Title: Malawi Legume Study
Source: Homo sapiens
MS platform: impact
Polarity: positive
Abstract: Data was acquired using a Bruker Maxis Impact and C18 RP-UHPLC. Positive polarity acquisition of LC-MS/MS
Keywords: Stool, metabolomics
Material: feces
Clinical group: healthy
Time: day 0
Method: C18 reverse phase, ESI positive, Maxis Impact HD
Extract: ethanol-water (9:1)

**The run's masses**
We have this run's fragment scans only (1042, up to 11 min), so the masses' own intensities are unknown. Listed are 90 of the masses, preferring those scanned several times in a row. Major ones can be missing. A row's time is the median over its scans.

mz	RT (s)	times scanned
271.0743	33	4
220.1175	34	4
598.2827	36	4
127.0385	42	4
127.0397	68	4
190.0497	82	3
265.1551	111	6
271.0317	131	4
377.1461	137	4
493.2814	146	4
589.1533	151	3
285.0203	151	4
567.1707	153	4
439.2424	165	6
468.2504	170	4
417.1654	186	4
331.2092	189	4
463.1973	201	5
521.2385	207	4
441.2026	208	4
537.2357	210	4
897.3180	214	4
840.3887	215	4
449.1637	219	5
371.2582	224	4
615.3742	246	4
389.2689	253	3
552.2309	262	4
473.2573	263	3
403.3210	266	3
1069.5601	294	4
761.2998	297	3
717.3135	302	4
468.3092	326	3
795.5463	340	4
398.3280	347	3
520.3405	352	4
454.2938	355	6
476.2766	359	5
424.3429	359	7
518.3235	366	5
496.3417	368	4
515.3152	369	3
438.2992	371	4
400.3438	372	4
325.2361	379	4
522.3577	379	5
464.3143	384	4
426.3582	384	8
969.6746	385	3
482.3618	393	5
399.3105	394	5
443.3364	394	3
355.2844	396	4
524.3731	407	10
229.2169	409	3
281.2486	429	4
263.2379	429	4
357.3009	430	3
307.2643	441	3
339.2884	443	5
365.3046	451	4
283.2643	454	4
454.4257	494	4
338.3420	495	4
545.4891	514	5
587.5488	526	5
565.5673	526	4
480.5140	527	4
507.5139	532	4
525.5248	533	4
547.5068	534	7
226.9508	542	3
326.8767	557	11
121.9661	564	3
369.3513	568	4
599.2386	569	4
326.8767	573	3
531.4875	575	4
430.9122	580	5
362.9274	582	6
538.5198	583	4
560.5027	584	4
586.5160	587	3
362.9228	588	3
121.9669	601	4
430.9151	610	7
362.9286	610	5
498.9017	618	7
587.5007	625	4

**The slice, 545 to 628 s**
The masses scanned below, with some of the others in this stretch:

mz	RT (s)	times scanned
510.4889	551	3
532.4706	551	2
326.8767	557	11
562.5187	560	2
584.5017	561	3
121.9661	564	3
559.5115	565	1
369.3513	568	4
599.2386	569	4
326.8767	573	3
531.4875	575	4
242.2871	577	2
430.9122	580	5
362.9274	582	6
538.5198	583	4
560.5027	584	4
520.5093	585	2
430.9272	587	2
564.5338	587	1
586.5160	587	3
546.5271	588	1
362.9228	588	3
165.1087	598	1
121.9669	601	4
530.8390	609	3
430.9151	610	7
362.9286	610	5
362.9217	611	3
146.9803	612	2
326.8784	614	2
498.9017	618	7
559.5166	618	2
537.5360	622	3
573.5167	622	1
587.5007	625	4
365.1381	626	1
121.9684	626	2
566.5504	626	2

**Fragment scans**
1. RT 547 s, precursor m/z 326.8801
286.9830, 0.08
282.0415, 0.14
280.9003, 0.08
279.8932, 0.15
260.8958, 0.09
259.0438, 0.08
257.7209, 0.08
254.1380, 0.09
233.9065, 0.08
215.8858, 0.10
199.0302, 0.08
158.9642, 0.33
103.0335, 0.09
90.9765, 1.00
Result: Likely salt cluster ion: C2H4O4Cl2F3Na3K+. This scan alone may not settle the call.

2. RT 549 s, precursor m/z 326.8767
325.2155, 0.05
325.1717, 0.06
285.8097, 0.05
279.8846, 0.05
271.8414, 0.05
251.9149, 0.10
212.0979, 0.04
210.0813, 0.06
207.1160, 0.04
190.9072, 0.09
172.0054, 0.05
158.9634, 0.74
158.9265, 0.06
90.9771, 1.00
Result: Likely inorganic or metal-containing ion.

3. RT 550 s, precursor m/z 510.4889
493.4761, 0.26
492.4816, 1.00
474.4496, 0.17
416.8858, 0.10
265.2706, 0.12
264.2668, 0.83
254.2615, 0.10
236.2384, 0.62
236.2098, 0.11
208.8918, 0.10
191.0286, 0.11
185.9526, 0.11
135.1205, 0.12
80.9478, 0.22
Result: Ion C32H64NO3+, likely [M+H]+ of C32H63NO3; structure open. Likely class: Sphingolipids.
Peak assignments: 236.2384 C16H30N+ | 264.2668 C18H34N+ | 492.4816 C32H62NO2+

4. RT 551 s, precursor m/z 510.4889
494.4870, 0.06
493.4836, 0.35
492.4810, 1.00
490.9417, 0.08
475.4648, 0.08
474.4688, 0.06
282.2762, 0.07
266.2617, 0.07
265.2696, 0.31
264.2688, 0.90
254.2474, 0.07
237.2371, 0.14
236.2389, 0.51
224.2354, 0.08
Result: Lipid: Cer 32:1;O2 (C32H63NO3, [M+H]+). Only the total of carbons and double bonds is known.
Peak assignments: 224.2354 C15H30N+ | 236.2389 C16H30N+ | 254.2474 C16H32NO+ | 264.2688 C18H34N+ | 282.2762 C18H36NO+ | 474.4688 C32H60NO+ | 492.4810 C32H62NO2+

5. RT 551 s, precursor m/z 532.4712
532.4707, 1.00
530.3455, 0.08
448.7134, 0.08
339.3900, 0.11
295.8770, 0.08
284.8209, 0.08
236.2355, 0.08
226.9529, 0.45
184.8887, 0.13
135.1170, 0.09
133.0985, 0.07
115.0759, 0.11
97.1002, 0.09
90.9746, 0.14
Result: Appears at about the same time as scan 4, and the two masses fit one molecule, C32H63NO3, as [M+H]+ there and [M+Na]+ here. That would make the ion C32H63NNaO3+.

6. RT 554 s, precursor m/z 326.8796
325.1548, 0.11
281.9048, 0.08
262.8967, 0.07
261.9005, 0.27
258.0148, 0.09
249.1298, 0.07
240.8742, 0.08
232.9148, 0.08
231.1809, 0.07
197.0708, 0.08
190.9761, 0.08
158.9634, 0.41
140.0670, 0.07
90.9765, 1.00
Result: Likely salt cluster ion: C2H4O4Cl2F3Na3K+. This scan alone may not settle the call.

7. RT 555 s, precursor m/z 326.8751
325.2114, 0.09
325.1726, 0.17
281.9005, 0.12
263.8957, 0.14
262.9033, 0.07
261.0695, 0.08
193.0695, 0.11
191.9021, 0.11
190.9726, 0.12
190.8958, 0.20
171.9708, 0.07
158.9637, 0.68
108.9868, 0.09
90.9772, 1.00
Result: Likely inorganic or metal-containing ion. This scan alone may not settle the call.

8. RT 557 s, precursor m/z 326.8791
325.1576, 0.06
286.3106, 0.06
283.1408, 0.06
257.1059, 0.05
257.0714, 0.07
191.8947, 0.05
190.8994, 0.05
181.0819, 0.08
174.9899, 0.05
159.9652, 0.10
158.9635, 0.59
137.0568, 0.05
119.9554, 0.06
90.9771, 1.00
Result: Likely inorganic or metal-containing ion.

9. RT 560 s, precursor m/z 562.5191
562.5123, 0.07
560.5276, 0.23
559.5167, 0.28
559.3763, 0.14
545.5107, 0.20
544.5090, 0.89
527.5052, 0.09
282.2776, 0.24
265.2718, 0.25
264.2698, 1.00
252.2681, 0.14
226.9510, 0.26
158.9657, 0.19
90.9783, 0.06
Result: ceramide; Cer 18:1;O2/18:2; C36H67NO3; [M+H]+.
Peak assignments: 252.2681 C17H34N+ | 264.2698 C18H34N+ | 282.2776 C18H36NO+ | 544.5090 C36H66NO2+

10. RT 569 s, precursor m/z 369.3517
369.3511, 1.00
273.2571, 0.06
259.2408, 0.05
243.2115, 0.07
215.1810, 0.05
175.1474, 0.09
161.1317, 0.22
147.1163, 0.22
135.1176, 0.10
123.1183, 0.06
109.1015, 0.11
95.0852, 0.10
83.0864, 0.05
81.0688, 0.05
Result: The ion is C27H45+. Likely class: Steroids and steroid derivatives.
Peak assignments: 81.0688 C6H9+ | 83.0864 C6H11+ | 95.0852 C7H11+ | 109.1015 C8H13+ | 123.1183 C9H15+ | 135.1176 C10H15+ | 147.1163 C11H15+ | 161.1317 C12H17+ | 175.1474 C13H19+ | 215.1810 C16H23+ | 243.2115 C18H27+ | 259.2408 C19H31+ | 273.2571 C20H33+ | 369.3511 precursor

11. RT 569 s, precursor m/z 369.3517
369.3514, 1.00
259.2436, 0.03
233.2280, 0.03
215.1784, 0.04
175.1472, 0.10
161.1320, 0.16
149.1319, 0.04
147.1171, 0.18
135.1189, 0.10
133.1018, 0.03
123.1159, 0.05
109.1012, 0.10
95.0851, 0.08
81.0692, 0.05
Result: The ion is C27H45+. Likely class: Steroids and steroid derivatives.
Peak assignments: 81.0692 C6H9+ | 95.0851 C7H11+ | 109.1012 C8H13+ | 123.1159 C9H15+ | 133.1018 C10H13+ | 147.1171 C11H15+ | 149.1319 C11H17+ | 161.1320 C12H17+ | 175.1472 C13H19+ | 215.1784 C16H23+ | 233.2280 C17H29+ | 259.2436 C19H31+ | 369.3514 precursor

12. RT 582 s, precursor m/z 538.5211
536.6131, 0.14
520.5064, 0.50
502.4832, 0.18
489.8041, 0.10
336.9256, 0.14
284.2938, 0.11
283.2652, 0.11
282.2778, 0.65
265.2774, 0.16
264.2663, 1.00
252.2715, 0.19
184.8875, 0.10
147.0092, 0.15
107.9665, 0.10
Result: Lipid: Cer 18:1;O2/16:0 (C34H67NO3, [M+H]+).
Peak assignments: 264.2663 C18H34N+ | 282.2778 C18H36NO+ | 283.2652 C18H35O2+ | 284.2938 C18H38NO+ | 520.5064 C34H66NO2+

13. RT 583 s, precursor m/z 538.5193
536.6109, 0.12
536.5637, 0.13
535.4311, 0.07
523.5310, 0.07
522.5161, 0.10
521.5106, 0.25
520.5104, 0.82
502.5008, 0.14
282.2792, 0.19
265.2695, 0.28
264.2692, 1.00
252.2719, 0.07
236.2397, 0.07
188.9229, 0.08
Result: Level 3: Cer 18:1;O2/16:0 | C34H67NO3 | [M+H]+.
Peak assignments: 236.2397 C16H30N+ | 264.2692 C18H34N+ | 282.2792 C18H36NO+ | 502.5008 C34H64NO+ | 520.5104 C34H66NO2+

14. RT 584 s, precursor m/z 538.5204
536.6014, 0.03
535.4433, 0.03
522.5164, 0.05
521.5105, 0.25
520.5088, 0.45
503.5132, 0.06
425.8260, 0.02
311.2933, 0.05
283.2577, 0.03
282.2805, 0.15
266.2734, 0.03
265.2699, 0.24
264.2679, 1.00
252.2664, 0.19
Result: The fragments point to ceramide: Cer 18:1;O2/16:0, C34H67NO3, [M+H]+.
Peak assignments: 252.2664 C17H34N+ | 264.2679 C18H34N+ | 282.2805 C18H36NO+ | 311.2933 C20H39O2+ | 520.5088 C34H66NO2+

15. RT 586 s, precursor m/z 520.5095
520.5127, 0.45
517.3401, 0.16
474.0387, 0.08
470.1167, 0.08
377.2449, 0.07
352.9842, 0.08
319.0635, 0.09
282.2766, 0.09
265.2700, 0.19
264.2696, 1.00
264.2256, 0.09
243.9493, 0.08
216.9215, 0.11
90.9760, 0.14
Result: Elutes with scan 12, and the two masses fit one molecule, C34H67NO3, as [M+H]+ there and [M+H-H2O]+ here. The ion is then C34H66NO2+.
Peak assignments: 264.2696 C18H34N+ | 282.2766 C18H36NO+ | 520.5127 precursor

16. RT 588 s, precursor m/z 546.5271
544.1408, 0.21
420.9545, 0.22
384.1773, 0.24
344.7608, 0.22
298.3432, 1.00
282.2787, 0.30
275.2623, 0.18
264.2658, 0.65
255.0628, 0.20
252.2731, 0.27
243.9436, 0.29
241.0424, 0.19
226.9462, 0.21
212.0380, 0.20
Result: Fragments are those of a ceramide. Mass fits Cer 18:1;O2/18:1, C36H69NO3, as [M+H-H2O]+. Double-bond positions are not determined.
Peak assignments: 264.2658 C18H34N+ | 282.2787 C18H36NO+

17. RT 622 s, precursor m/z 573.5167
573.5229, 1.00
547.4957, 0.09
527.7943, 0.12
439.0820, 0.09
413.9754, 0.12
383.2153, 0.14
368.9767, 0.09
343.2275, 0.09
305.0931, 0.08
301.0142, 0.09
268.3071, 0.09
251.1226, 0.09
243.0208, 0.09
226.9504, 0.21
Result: Tentative composition C36H70NaO3+. Another ion of the same compound would help confirm this.

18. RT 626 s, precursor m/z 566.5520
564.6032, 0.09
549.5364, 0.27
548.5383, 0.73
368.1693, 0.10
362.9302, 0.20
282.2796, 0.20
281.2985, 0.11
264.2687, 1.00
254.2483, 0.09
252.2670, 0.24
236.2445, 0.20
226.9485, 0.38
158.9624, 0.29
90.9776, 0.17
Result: Lipid: Cer 18:1;O2/18:0 (C36H71NO3, [M+H]+). Double-bond positions are not determined.
Peak assignments: 252.2670 C17H34N+ | 254.2483 C16H32NO+ | 264.2687 C18H34N+ | 282.2796 C18H36NO+ | 548.5383 C36H70NO2+

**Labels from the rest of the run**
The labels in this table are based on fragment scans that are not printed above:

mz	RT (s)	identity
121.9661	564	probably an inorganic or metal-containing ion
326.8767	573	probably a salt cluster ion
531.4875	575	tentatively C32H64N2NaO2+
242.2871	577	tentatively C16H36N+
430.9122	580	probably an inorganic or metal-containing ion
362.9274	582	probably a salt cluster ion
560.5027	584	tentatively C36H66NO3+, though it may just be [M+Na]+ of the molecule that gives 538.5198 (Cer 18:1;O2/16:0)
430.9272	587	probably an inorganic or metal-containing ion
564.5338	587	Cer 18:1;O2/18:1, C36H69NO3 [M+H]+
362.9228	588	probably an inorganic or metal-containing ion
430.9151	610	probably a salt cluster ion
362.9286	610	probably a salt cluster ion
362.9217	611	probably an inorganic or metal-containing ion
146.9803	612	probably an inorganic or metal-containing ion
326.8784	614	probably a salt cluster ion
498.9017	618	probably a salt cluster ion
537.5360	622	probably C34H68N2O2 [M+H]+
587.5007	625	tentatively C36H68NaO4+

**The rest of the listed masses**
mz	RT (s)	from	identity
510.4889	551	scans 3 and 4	Cer 32:1;O2, C32H63NO3 [M+H]+
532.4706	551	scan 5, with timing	probably [M+Na]+ of the molecule that gives 510.4889 (Cer 32:1;O2)
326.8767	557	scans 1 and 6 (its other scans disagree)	probably a salt cluster ion
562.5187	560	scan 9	Cer 18:1;O2/18:2, C36H67NO3 [M+H]+
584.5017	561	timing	probably [M+Na]+ of the molecule that gives 562.5187 (Cer 18:1;O2/18:2)
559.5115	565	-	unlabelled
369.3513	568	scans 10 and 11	C27H45+
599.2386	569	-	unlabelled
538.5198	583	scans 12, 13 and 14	Cer 18:1;O2/16:0, C34H67NO3 [M+H]+
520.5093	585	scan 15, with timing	probably [M+H-H2O]+ of the molecule that gives 538.5198 (Cer 18:1;O2/16:0)
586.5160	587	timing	probably [M+Na]+ of the molecule that gives 564.5338 (Cer 18:1;O2/18:1)
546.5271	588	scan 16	Cer 18:1;O2/18:1, C36H69NO3 [M+H-H2O]+
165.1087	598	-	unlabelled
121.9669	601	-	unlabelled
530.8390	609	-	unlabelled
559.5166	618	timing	probably [M+Na]+ of the molecule that gives 537.5360 (C34H68N2O2)
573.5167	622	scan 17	tentatively C36H70NaO3+
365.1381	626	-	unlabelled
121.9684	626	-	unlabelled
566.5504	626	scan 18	Cer 18:1;O2/18:0, C36H71NO3 [M+H]+

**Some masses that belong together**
- At 551 s, 2 masses probably come from one molecule, Cer 32:1;O2 (C32H63NO3): 510.4889 [M+H]+ and 532.4706 [M+Na]+.
- At 560 s, 2 masses probably come from one molecule, Cer 18:1;O2/18:2 (C36H67NO3): 562.5187 [M+H]+ and 584.5017 [M+Na]+.
- At 583 s, 2 masses probably come from one molecule, Cer 18:1;O2/16:0 (C34H67NO3): 538.5198 [M+H]+ and 520.5093 [M+H-H2O]+.
- At 587 s, 2 masses probably come from one molecule, Cer 18:1;O2/18:1 (C36H69NO3): 564.5338 [M+H]+ and 586.5160 [M+Na]+.
- At 622 s, 2 masses probably come from one molecule, C34H68N2O2: 537.5360 [M+H]+ and 559.5166 [M+Na]+.